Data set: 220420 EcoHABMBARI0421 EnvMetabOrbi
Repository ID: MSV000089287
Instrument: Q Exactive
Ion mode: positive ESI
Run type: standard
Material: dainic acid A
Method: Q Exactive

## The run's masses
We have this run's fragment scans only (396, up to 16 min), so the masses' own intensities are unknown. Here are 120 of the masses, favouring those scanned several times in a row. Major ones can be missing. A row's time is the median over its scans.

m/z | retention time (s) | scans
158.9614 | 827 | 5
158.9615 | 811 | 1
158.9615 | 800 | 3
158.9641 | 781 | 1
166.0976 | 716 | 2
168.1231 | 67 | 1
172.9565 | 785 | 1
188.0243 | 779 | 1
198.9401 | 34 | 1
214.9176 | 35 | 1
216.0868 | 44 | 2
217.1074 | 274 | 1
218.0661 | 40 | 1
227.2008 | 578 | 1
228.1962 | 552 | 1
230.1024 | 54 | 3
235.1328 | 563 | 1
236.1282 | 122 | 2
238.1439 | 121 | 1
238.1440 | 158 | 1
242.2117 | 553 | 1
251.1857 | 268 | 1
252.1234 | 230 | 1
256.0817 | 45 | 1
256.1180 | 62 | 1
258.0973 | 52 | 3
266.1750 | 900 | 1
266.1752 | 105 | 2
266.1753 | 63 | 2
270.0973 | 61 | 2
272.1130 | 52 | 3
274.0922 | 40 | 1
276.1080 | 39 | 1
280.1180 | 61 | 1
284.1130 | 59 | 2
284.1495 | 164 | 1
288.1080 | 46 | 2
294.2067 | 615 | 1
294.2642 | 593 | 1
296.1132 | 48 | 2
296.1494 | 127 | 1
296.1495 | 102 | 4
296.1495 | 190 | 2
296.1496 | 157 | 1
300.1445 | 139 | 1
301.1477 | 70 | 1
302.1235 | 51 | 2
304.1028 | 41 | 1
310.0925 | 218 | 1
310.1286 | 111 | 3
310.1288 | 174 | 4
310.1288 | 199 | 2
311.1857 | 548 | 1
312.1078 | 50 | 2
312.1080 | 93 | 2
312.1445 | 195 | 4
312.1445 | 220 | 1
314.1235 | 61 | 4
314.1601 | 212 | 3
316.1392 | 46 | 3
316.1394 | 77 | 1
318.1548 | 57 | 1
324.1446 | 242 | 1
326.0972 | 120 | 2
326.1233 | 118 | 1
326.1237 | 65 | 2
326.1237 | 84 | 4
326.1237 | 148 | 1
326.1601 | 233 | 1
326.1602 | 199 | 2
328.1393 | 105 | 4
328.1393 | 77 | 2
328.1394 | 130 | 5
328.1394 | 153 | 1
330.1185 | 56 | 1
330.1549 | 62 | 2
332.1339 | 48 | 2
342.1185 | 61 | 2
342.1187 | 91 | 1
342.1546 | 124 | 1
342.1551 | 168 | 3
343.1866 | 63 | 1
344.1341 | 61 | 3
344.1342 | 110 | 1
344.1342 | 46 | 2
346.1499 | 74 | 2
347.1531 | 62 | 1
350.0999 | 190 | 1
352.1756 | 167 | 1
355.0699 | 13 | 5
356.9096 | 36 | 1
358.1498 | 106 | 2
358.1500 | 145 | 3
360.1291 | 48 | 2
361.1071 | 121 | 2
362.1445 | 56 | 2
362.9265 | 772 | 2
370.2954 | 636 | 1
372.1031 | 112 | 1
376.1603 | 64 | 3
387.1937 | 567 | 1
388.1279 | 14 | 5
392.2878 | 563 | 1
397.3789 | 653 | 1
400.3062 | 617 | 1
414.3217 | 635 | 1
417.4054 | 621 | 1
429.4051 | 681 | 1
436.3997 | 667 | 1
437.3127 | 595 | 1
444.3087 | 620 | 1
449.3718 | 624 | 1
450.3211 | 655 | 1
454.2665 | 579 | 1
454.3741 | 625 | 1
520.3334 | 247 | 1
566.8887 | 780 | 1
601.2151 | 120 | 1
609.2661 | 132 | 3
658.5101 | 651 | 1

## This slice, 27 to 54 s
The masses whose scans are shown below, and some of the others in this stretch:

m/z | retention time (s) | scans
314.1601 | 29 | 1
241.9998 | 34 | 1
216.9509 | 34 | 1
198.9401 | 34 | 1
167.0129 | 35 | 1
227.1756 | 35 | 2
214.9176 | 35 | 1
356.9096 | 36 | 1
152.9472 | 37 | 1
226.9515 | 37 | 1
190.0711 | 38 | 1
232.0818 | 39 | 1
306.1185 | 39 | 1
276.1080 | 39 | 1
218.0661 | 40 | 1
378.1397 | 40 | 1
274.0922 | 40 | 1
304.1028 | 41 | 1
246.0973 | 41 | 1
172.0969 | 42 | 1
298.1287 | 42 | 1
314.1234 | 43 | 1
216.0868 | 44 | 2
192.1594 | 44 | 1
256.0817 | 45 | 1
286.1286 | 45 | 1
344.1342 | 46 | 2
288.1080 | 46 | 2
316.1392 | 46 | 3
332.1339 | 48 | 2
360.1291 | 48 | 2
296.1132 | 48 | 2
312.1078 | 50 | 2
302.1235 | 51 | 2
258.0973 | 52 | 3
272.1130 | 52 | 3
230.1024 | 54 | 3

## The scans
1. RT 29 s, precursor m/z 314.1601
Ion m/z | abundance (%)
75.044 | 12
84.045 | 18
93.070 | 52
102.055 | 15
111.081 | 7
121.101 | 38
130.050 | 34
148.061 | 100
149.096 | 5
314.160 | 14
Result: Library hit: CC(=CCNC(CCC(=O)O)C(=O)O)CCC=C(C)C(=O)O; C15H23NO6; [M+H]+. A positional isomer or stereoisomer could give the same spectrum.
Assigned peaks:
  75.044 C3H7O2+
  84.045 C4H6NO+
  93.070 C7H9+
  102.055 C4H8NO2+
  111.081 C7H11O+
  121.101 C9H13+
  130.050 C5H8NO3+
  148.061 C5H10NO4+
  149.096 C10H13O+
  314.160 precursor

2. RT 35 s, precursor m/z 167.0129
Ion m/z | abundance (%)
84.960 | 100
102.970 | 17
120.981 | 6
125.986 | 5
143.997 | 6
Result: Likely inorganic or metal-containing ion.

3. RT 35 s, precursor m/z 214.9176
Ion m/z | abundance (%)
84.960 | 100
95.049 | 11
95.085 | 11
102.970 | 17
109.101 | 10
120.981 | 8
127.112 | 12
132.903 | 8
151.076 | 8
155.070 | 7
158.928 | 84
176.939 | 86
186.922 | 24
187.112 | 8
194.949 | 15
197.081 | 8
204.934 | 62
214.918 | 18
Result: Likely inorganic or metal-containing ion.

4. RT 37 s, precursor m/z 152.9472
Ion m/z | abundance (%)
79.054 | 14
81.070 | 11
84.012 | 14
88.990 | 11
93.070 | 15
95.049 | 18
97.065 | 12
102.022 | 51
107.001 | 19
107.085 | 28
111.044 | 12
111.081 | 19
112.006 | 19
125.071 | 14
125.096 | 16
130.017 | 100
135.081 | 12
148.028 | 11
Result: No confident formula. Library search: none.

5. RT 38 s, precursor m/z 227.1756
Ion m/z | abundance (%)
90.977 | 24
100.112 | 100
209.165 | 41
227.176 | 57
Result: The ion is C12H23N2O2+.
Assigned peaks:
  100.112 C6H14N+
  209.165 C12H21N2O+ loss of H2O
  227.176 precursor

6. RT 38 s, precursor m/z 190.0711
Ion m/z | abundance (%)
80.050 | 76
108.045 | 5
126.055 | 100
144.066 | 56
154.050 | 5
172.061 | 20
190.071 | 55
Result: Ion C7H12NO5+, likely [M+H]+ of C7H11NO5; structure open.
Structure candidates for C7H11NO5 [M+H]+, most likely first:
  3-(carboxymethyl)-4-hydroxypyrrolidine-2-carboxylic acid, O=C(O)CC1C(O)CNC1C(=O)O (0.32)
  1,3,4-trihydroxy-5-iminocyclohexane-1-carboxylic acid, N=C1CC(O)(C(=O)O)CC(O)C1O (0.18)
  O=C(O)C1C(O)C(O)C(O)C2NC21 (0.07)
  O=C(O)C1CCC(O)C(C(=O)O)N1 (in silico) (0.04)
  something else (0.39)
Assigned peaks:
  80.050 C5H6N+
  108.045 C6H6NO+
  126.055 C6H8NO2+ loss of CH2O2 + H2O
  144.066 C6H10NO3+ loss of CH2O2
  154.050 C7H8NO3+ loss of 2 H2O
  172.061 C7H10NO4+ loss of H2O
  190.071 precursor

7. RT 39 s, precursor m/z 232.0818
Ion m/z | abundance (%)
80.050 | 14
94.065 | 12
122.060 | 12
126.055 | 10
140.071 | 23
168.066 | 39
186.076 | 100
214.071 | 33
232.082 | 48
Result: Level 3: related to the [M+H]+ ion of a known compound, O=C(O)CCCC(NC(CO)C(=O)O)C(=O)O, with -H2O (-18.0106 Da). Ion formula C9H14NO6+. Probably water lost: an anhydro form, or an in-source dehydration ion of the same compound; the site is not known. The scaffold is a hypothesis.
Assigned peaks:
  80.050 C5H6N+
  94.065 C6H8N+
  122.060 C7H8NO+
  126.055 C6H8NO2+
  140.071 C7H10NO2+ loss of C2H4O4
  168.066 C8H10NO3+ loss of CH2O2 + H2O
  186.076 C8H12NO4+ loss of CH2O2
  214.071 C9H12NO5+ loss of H2O
  232.082 precursor

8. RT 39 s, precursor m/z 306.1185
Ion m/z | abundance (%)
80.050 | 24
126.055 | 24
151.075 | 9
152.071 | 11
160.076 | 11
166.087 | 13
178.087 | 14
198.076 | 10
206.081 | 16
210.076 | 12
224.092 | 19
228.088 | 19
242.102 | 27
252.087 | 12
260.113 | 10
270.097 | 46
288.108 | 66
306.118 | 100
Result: The ion is C12H20NO8+. Class: Carboxylic acids and derivatives.
Assigned peaks:
  80.050 C5H6N+
  126.055 C6H8NO2+
  151.075 C9H11O2+
  152.071 C8H10NO2+
  160.076 C10H10NO+
  166.087 C9H12NO2+
  178.087 C10H12NO2+
  198.076 C9H12NO4+
  206.081 C11H12NO3+
  210.076 C10H12NO4+
  224.092 C11H14NO4+
  228.088 C10H14NO5+ loss of C2H6O3
  242.102 C11H16NO5+ loss of CH2O2 + H2O
  252.087 C12H14NO5+ loss of 3 H2O
  260.113 C11H18NO6+ loss of CH2O2
  270.097 C12H16NO6+ loss of 2 H2O
  288.108 C12H18NO7+ loss of H2O
  306.118 precursor

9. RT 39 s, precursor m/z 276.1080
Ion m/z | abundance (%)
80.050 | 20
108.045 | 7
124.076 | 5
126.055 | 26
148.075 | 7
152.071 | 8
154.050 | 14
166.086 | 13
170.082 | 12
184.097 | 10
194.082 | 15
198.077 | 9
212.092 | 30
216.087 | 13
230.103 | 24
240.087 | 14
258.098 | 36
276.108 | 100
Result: The ion is C11H18NO7+. Class: Carboxylic acids and derivatives.
Assigned peaks:
  80.050 C5H6N+
  108.045 C6H6NO+
  124.076 C7H10NO+
  126.055 C6H8NO2+
  148.075 C9H10NO+
  152.071 C8H10NO2+
  154.050 C7H8NO3+
  166.086 C9H12NO2+
  170.082 C8H12NO3+
  184.097 C9H14NO3+ loss of C2H4O4
  194.082 C10H12NO3+
  198.077 C9H12NO4+ loss of C2H6O3
  212.092 C10H14NO4+ loss of CH2O2 + H2O
  216.087 C9H14NO5+ loss of C2H4O2
  230.103 C10H16NO5+ loss of CH2O2
  240.087 C11H14NO5+ loss of 2 H2O
  258.098 C11H16NO6+ loss of H2O
  276.108 precursor

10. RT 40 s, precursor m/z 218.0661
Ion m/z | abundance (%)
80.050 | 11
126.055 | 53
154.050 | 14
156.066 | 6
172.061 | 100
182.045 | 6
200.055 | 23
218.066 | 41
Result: Ion C8H12NO6+, likely [M+H]+ of C8H11NO6; structure open. Class: Carboxylic acids and derivatives.
Structure candidates for C8H11NO6 [M+H]+, most likely first:
  3-(carboxymethyl)pyrrolidine-2,4-dicarboxylic acid, O=C(O)CC1C(C(=O)O)CNC1C(=O)O (0.19)
  4-aminocyclopentane-1,2,4-tricarboxylic acid, NC1(C(=O)O)CC(C(=O)O)C(C(=O)O)C1 (0.12)
  piperidine-2,4,6-tricarboxylic acid, O=C(O)C1CC(C(=O)O)NC(C(=O)O)C1 (0.09)
  piperidine-2,3,5-tricarboxylic acid, O=C(O)C1CNC(C(=O)O)C(C(=O)O)C1 (0.06)
  something else (0.54)
Assigned peaks:
  80.050 C5H6N+
  126.055 C6H8NO2+ loss of C2H4O4
  154.050 C7H8NO3+ loss of CH2O2 + H2O
  156.066 C7H10NO3+ loss of CH2O3
  172.061 C7H10NO4+ loss of CH2O2
  182.045 C8H8NO4+ loss of 2 H2O
  200.055 C8H10NO5+ loss of H2O
  218.066 precursor

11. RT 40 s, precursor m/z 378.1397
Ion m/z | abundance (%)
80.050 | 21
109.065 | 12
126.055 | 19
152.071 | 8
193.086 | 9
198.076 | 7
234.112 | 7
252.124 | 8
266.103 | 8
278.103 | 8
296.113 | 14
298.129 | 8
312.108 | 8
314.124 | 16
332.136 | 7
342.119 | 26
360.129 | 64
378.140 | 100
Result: The ion is C15H24NO10+.
Assigned peaks:
  80.050 C5H6N+
  109.065 C7H9O+
  126.055 C6H8NO2+
  152.071 C8H10NO2+
  193.086 C11H13O3+
  198.076 C9H12NO4+
  234.112 C13H16NO3+
  252.124 C13H18NO4+
  266.103 C13H16NO5+
  278.103 C14H16NO5+
  296.113 C14H18NO6+
  298.129 C14H20NO6+ loss of CH4O4
  312.108 C14H18NO7+
  314.124 C14H20NO7+ loss of CH2O2 + H2O
  342.119 C15H20NO8+ loss of 2 H2O
  360.129 C15H22NO9+ loss of H2O
  378.140 precursor

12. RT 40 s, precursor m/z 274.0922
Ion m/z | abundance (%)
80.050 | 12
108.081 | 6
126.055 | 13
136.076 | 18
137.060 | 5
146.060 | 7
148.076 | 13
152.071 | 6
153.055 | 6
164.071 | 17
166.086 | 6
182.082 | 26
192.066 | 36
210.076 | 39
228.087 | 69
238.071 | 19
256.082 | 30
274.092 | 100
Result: Ion C11H16NO7+, likely [M+H]+ of C11H15NO7; structure open. Class: Carboxylic acids and derivatives.
Assigned peaks:
  80.050 C5H6N+
  108.081 C7H10N+
  126.055 C6H8NO2+
  136.076 C8H10NO+
  137.060 C8H9O2+
  146.060 C9H8NO+
  148.076 C9H10NO+
  152.071 C8H10NO2+
  153.055 C8H9O3+
  164.071 C9H10NO2+
  166.086 C9H12NO2+
  182.082 C9H12NO3+ loss of C2H4O4
  192.066 C10H10NO3+
  210.076 C10H12NO4+ loss of CH2O2 + H2O
  228.087 C10H14NO5+ loss of CH2O2
  238.071 C11H12NO5+ loss of 2 H2O
  256.082 C11H14NO6+ loss of H2O
  274.092 precursor

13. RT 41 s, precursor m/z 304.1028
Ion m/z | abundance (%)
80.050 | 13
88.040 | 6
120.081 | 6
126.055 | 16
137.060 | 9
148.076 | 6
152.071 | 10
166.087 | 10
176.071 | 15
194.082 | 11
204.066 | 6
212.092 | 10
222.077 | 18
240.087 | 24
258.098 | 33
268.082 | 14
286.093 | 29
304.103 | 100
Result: The ion is C12H18NO8+. Class: Carboxylic acids and derivatives.
Assigned peaks:
  80.050 C5H6N+
  88.040 C3H6NO2+
  120.081 C8H10N+
  126.055 C6H8NO2+
  137.060 C8H9O2+
  148.076 C9H10NO+
  152.071 C8H10NO2+
  166.087 C9H12NO2+
  176.071 C10H10NO2+
  194.082 C10H12NO3+
  204.066 C11H10NO3+
  212.092 C10H14NO4+ loss of C2H4O4
  222.077 C11H12NO4+
  240.087 C11H14NO5+ loss of CH2O2 + H2O
  258.098 C11H16NO6+ loss of CH2O2
  268.082 C12H14NO6+ loss of 2 H2O
  286.093 C12H16NO7+ loss of H2O
  304.103 precursor

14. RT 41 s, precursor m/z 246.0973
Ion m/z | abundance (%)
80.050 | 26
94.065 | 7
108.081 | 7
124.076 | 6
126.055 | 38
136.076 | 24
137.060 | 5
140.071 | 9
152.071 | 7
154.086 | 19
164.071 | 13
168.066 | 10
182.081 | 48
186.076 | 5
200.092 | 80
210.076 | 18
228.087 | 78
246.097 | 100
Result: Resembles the [M+H]+ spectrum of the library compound (O=C(O)CCCC(NC(CCC(=O)O)C(=O)O)C(=O)O, m/z 292.1027); the precursor differs by -CH2O2. Ion C10H16NO6+, neutral C10H15NO6. Treat the relationship as a lead only.
Assigned peaks:
  80.050 C5H6N+
  94.065 C6H8N+
  126.055 C6H8NO2+
  136.076 C8H10NO+
  140.071 C7H10NO2+
  154.086 C8H12NO2+ loss of C2H4O4
  164.071 C9H10NO2+
  168.066 C8H10NO3+ loss of C2H6O3
  182.081 C9H12NO3+ loss of CH2O2 + H2O
  186.076 C8H12NO4+ loss of C2H4O2
  200.092 C9H14NO4+ loss of CH2O2
  210.076 C10H12NO4+ loss of 2 H2O
  228.087 C10H14NO5+ loss of H2O
  246.097 precursor

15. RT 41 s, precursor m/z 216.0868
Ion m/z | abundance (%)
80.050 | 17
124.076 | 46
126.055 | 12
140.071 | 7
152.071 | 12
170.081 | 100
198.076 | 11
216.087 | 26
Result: The ion is C9H14NO5+. Class: Carboxylic acids and derivatives.
Assigned peaks:
  80.050 C5H6N+
  124.076 C7H10NO+ loss of C2H4O4
  126.055 C6H8NO2+ loss of C3H6O3
  140.071 C7H10NO2+ loss of C2H4O3
  152.071 C8H10NO2+ loss of CH2O2 + H2O
  170.081 C8H12NO3+ loss of CH2O2
  198.076 C9H12NO4+ loss of H2O
  216.087 precursor

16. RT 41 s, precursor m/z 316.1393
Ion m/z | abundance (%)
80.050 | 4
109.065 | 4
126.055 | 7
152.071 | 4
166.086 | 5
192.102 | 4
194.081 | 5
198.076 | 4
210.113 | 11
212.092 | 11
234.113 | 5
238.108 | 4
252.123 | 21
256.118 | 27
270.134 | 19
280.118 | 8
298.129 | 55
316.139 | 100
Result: The ion is C14H22NO7+.
Assigned peaks:
  80.050 C5H6N+
  109.065 C7H9O+
  126.055 C6H8NO2+
  152.071 C8H10NO2+
  166.086 C9H12NO2+
  192.102 C11H14NO2+
  194.081 C10H12NO3+
  198.076 C9H12NO4+
  210.113 C11H16NO3+
  212.092 C10H14NO4+
  234.113 C13H16NO3+
  238.108 C12H16NO4+ loss of C2H6O3
  252.123 C13H18NO4+ loss of CH2O2 + H2O
  256.118 C12H18NO5+ loss of C2H4O2
  270.134 C13H20NO5+ loss of CH2O2
  280.118 C14H18NO5+ loss of 2 H2O
  298.129 C14H20NO6+ loss of H2O
  316.139 precursor

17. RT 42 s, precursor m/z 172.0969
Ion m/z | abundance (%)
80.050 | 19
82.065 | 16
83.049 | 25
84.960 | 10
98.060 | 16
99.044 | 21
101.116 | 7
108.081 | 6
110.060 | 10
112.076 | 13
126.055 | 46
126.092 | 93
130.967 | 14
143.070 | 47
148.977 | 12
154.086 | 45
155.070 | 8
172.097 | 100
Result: Ion C8H14NO3+, likely [M+H]+ of C8H13NO3; structure open.
Assigned peaks:
  80.050 C5H6N+ loss of C3H8O3
  82.065 C5H8N+ loss of C3H6O3
  83.049 C5H7O+ loss of C3H7NO2
  98.060 C5H8NO+ loss of C3H6O2
  99.044 C5H7O2+ loss of C3H7NO
  108.081 C7H10N+ loss of CH2O2 + H2O
  110.060 C6H8NO+ loss of C2H6O2
  112.076 C6H10NO+ loss of C2H4O2
  126.055 C6H8NO2+ loss of C2H6O
  126.092 C7H12NO+ loss of CH2O2
  143.070 C7H11O3+ loss of CH3N
  154.086 C8H12NO2+ loss of H2O
  155.070 C8H11O3+ loss of NH3
  172.097 precursor

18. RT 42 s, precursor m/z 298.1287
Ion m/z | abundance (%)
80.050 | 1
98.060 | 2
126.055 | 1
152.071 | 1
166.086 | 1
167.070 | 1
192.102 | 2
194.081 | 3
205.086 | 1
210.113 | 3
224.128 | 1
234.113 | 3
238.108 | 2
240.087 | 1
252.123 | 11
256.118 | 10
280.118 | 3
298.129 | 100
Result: Ion formula probably C14H20NO6+.
Assigned peaks:
  80.050 C5H6N+
  98.060 C5H8NO+
  126.055 C6H8NO2+
  152.071 C8H10NO2+
  166.086 C9H12NO2+
  167.070 C9H11O3+
  192.102 C11H14NO2+
  194.081 C10H12NO3+
  205.086 C12H13O3+ loss of C2H7NO3
  210.113 C11H16NO3+ loss of C3H4O3
  224.128 C12H18NO3+ loss of C2H2O3
  234.113 C13H16NO3+ loss of CH2O2 + H2O
  238.108 C12H16NO4+ loss of C2H4O2
  240.087 C11H14NO5+ loss of C3H6O
  252.123 C13H18NO4+ loss of CH2O2
  256.118 C12H18NO5+ loss of C2H2O
  280.118 C14H18NO5+ loss of H2O
  298.129 precursor

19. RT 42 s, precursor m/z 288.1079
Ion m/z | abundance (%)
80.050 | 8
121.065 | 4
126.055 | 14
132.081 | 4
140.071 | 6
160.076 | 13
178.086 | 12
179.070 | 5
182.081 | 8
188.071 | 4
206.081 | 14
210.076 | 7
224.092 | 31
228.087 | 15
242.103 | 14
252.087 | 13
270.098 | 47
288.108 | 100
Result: The ion is C12H18NO7+.
Assigned peaks:
  80.050 C5H6N+
  121.065 C8H9O+
  126.055 C6H8NO2+
  132.081 C9H10N+
  140.071 C7H10NO2+
  160.076 C10H10NO+
  178.086 C10H12NO2+
  179.070 C10H11O3+
  182.081 C9H12NO3+
  188.071 C11H10NO2+
  206.081 C11H12NO3+
  210.076 C10H12NO4+ loss of C2H6O3
  224.092 C11H14NO4+ loss of CH2O2 + H2O
  228.087 C10H14NO5+ loss of C2H4O2
  242.103 C11H16NO5+ loss of CH2O2
  252.087 C12H14NO5+ loss of 2 H2O
  270.098 C12H16NO6+ loss of H2O
  288.108 precursor

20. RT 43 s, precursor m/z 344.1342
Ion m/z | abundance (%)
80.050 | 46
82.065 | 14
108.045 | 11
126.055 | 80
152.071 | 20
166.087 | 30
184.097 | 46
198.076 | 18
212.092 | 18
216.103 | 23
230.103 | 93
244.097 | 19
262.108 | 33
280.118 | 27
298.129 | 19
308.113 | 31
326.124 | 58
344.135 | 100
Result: Ion C15H22NO8+, likely [M+H]+ of C15H21NO8; structure open. Class: Carboxylic acids and derivatives.
Assigned peaks:
  80.050 C5H6N+
  82.065 C5H8N+
  108.045 C6H6NO+
  126.055 C6H8NO2+
  152.071 C8H10NO2+
  166.087 C9H12NO2+
  184.097 C9H14NO3+
  198.076 C9H12NO4+
  212.092 C10H14NO4+
  216.103 C13H14NO2+
  230.103 C10H16NO5+
  244.097 C14H14NO3+
  262.108 C14H16NO4+
  280.118 C14H18NO5+ loss of CH2O2 + H2O
  298.129 C14H20NO6+ loss of CH2O2
  308.113 C15H18NO6+ loss of 2 H2O
  326.124 C15H20NO7+ loss of H2O
  344.135 precursor

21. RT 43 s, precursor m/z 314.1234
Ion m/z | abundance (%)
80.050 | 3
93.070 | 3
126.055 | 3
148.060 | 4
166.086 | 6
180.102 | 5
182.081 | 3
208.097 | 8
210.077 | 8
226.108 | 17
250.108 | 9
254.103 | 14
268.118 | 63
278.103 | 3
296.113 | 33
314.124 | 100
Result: The ion is C14H20NO7+. Class: Carboxylic acids and derivatives.
Assigned peaks:
  80.050 C5H6N+
  93.070 C7H9+
  126.055 C6H8NO2+
  148.060 C5H10NO4+
  166.086 C9H12NO2+
  180.102 C10H14NO2+
  182.081 C9H12NO3+
  208.097 C11H14NO3+
  210.077 C10H12NO4+
  226.108 C11H16NO4+ loss of C3H4O3
  250.108 C13H16NO4+ loss of CH2O2 + H2O
  254.103 C12H16NO5+ loss of C2H4O2
  268.118 C13H18NO5+ loss of CH2O2
  278.103 C14H16NO5+ loss of 2 H2O
  296.113 C14H18NO6+ loss of H2O
  314.124 precursor

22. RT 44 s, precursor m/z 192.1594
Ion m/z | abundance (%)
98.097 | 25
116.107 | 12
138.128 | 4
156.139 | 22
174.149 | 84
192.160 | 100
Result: Level 2: Triisopropanolamine | C9H21NO3 | [M+H]+ | CC(O)CN(CC(C)O)CC(C)O.
Assigned peaks:
  98.097 C6H12N+
  116.107 C6H14NO+ loss of C3H8O2
  138.128 C9H16N+ loss of 3 H2O
  156.139 C9H18NO+ loss of 2 H2O
  174.149 C9H20NO2+ loss of H2O
  192.160 precursor

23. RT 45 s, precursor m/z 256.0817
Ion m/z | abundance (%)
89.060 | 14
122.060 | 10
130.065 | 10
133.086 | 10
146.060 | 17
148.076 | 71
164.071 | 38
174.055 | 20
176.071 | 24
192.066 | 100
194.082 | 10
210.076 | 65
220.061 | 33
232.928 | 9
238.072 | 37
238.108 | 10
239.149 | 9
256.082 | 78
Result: Appears at about the same time as scan 12, and together they fit one molecule, C11H15NO7, as [M+H]+ there and [M+H-H2O]+ here. That would make the ion C11H14NO6+.
Structure candidates for C11H13NO6 [M+H]+, most likely first:
  CC(O)C(Nc1cc(C(=O)O)ccc1O)C(=O)O (in silico) (0.17)
  something else (0.83)
Assigned peaks:
  89.060 C4H9O2+
  122.060 C7H8NO+
  130.065 C9H8N+
  146.060 C9H8NO+
  148.076 C9H10NO+
  164.071 C9H10NO2+ loss of C2H4O4
  174.055 C10H8NO2+
  176.071 C10H10NO2+ loss of CH4O4
  192.066 C10H10NO3+ loss of CH2O2 + H2O
  194.082 C10H12NO3+ loss of CH2O3
  210.076 C10H12NO4+ loss of CH2O2
  220.061 C11H10NO4+ loss of 2 H2O
  238.072 C11H12NO5+ loss of H2O
  256.082 precursor

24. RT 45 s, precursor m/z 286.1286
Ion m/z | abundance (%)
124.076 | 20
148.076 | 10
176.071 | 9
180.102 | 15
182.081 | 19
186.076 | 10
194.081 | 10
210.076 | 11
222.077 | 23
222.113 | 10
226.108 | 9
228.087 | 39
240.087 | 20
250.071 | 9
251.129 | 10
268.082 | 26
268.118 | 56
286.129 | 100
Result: The ion is C13H20NO6+.
Assigned peaks:
  124.076 C7H10NO+
  148.076 C9H10NO+
  176.071 C10H10NO2+
  180.102 C10H14NO2+
  182.081 C9H12NO3+
  186.076 C8H12NO4+
  194.081 C10H12NO3+ loss of C3H8O3
  210.076 C10H12NO4+ loss of C3H8O2
  222.077 C11H12NO4+
  222.113 C12H16NO3+ loss of CH2O2 + H2O
  226.108 C11H16NO4+ loss of C2H4O2
  228.087 C10H14NO5+ loss of C3H6O
  240.087 C11H14NO5+ loss of C2H6O
  268.118 C13H18NO5+ loss of H2O
  286.129 precursor

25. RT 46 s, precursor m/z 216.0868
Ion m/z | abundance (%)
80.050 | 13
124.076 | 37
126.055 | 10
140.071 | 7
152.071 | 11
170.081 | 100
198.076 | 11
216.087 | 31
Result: Ion C9H14NO5+, likely [M+H]+ of C9H13NO5; structure open. Class: Carboxylic acids and derivatives.
Assigned peaks:
  80.050 C5H6N+
  124.076 C7H10NO+ loss of C2H4O4
  126.055 C6H8NO2+ loss of C3H6O3
  140.071 C7H10NO2+ loss of C2H4O3
  152.071 C8H10NO2+ loss of CH2O2 + H2O
  170.081 C8H12NO3+ loss of CH2O2
  198.076 C9H12NO4+ loss of H2O
  216.087 precursor

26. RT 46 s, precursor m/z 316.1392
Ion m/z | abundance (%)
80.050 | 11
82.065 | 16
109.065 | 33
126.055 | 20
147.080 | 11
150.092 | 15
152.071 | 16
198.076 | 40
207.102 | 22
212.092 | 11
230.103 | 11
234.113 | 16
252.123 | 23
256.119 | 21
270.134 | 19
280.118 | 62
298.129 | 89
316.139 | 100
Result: The ion is C14H22NO7+.
Assigned peaks:
  80.050 C5H6N+
  82.065 C5H8N+
  109.065 C7H9O+
  126.055 C6H8NO2+
  147.080 C10H11O+
  150.092 C9H12NO+
  152.071 C8H10NO2+
  198.076 C9H12NO4+
  207.102 C12H15O3+
  212.092 C10H14NO4+
  230.103 C10H16NO5+ loss of C4H6O2
  234.113 C13H16NO3+
  252.123 C13H18NO4+ loss of CH2O2 + H2O
  256.119 C12H18NO5+ loss of C2H4O2
  270.134 C13H20NO5+ loss of CH2O2
  280.118 C14H18NO5+ loss of 2 H2O
  298.129 C14H20NO6+ loss of H2O
  316.139 precursor

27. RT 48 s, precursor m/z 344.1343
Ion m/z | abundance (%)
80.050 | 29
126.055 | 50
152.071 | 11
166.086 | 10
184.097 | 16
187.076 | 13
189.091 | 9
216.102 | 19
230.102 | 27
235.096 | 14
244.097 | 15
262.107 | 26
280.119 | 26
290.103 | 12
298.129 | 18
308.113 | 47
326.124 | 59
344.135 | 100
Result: Ion C15H22NO8+, likely [M+H]+ of C15H21NO8; structure open. Class: Carboxylic acids and derivatives.
Assigned peaks:
  80.050 C5H6N+
  126.055 C6H8NO2+
  152.071 C8H10NO2+
  166.086 C9H12NO2+
  184.097 C9H14NO3+
  187.076 C12H11O2+
  189.091 C12H13O2+
  216.102 C13H14NO2+
  230.102 C10H16NO5+
  235.096 C13H15O4+
  244.097 C14H14NO3+
  262.107 C14H16NO4+
  280.119 C14H18NO5+ loss of CH2O2 + H2O
  290.103 C15H16NO5+ loss of 3 H2O
  298.129 C14H20NO6+ loss of CH2O2
  308.113 C15H18NO6+ loss of 2 H2O
  326.124 C15H20NO7+ loss of H2O
  344.135 precursor

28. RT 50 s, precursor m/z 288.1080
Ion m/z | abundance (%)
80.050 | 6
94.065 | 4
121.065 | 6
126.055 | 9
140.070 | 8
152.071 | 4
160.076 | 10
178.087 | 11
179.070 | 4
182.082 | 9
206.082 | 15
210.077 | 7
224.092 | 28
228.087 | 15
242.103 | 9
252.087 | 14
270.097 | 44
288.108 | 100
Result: Ion C12H18NO7+, likely [M+H]+ of C12H17NO7; structure open. Class: Carboxylic acids and derivatives.
Assigned peaks:
  80.050 C5H6N+
  94.065 C6H8N+
  121.065 C8H9O+
  126.055 C6H8NO2+
  140.070 C7H10NO2+
  152.071 C8H10NO2+
  160.076 C10H10NO+
  178.087 C10H12NO2+
  179.070 C10H11O3+
  182.082 C9H12NO3+
  206.082 C11H12NO3+
  210.077 C10H12NO4+ loss of C2H6O3
  224.092 C11H14NO4+ loss of CH2O2 + H2O
  228.087 C10H14NO5+ loss of C2H4O2
  242.103 C11H16NO5+ loss of CH2O2
  252.087 C12H14NO5+ loss of 2 H2O
  270.097 C12H16NO6+ loss of H2O
  288.108 precursor

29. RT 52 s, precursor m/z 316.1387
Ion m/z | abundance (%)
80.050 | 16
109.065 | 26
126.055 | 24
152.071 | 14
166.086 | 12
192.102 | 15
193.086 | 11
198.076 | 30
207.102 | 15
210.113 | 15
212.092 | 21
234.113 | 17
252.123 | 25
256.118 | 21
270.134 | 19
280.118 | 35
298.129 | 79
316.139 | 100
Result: The ion is C14H22NO7+.
Assigned peaks:
  80.050 C5H6N+
  109.065 C7H9O+
  126.055 C6H8NO2+
  152.071 C8H10NO2+
  166.086 C9H12NO2+
  192.102 C11H14NO2+
  193.086 C11H13O3+
  198.076 C9H12NO4+
  207.102 C12H15O3+
  210.113 C11H16NO3+
  212.092 C10H14NO4+
  234.113 C13H16NO3+
  252.123 C13H18NO4+ loss of CH2O2 + H2O
  256.118 C12H18NO5+ loss of C2H4O2
  270.134 C13H20NO5+ loss of CH2O2
  280.118 C14H18NO5+ loss of 2 H2O
  298.129 C14H20NO6+ loss of H2O
  316.139 precursor

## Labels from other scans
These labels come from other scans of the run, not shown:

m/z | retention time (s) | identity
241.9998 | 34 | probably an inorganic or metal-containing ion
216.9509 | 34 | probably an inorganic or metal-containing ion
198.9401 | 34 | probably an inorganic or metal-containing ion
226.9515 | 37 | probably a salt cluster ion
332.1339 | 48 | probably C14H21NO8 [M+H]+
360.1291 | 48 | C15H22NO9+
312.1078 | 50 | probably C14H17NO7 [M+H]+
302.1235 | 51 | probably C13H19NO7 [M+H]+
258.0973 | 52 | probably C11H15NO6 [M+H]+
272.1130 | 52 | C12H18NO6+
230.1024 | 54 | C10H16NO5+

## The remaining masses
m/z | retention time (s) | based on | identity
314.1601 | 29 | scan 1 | putatively CC(=CCNC(CCC(=O)O)C(=O)O)CCC=C(C)C(=O)O, C15H23NO6 [M+H]+
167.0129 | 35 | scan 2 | probably an inorganic or metal-containing ion
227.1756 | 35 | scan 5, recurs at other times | C12H23N2O2+ (perhaps background, or a peak's tail)
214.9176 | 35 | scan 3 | probably an inorganic or metal-containing ion
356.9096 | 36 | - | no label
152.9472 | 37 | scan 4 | no label
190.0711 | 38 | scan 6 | probably C7H11NO5 [M+H]+
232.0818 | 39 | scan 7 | C9H14NO6+
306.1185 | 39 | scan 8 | C12H20NO8+
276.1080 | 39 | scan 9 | C11H18NO7+
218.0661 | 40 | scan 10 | probably C8H11NO6 [M+H]+
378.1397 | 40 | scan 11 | C15H24NO10+
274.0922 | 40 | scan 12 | probably C11H15NO7 [M+H]+
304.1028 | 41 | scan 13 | C12H18NO8+
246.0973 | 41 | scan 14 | probably C10H15NO6 [M+H]+
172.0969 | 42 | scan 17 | probably C8H13NO3 [M+H]+
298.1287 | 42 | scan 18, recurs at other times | tentatively C14H20NO6+ (perhaps background, or a peak's tail)
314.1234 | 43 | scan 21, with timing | probably [M+H-H2O]+ of the molecule that gives 332.1339 (C14H21NO8)
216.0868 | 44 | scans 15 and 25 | probably C9H13NO5 [M+H]+
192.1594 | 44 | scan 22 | putatively Triisopropanolamine, C9H21NO3 [M+H]+, usually a lab contaminant
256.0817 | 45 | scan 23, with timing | probably [M+H-H2O]+ of the molecule that gives 274.0922 (C11H15NO7)
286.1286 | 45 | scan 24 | C13H20NO6+
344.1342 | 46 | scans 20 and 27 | probably C15H21NO8 [M+H]+
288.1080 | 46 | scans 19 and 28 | probably C12H17NO7 [M+H]+
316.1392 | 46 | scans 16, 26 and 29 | C14H22NO7+
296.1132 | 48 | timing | probably [M+H-2H2O]+ of the molecule that gives 332.1339 (C14H21NO8)

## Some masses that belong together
- At 40 s, 2 masses probably come from one molecule, C11H15NO7: 274.0922 [M+H]+ and 256.0817 [M+H-H2O]+.
- At 48 s, 3 masses probably come from one molecule, C14H21NO8: 332.1339 [M+H]+, 314.1234 [M+H-H2O]+ and 296.1132 [M+H-2H2O]+.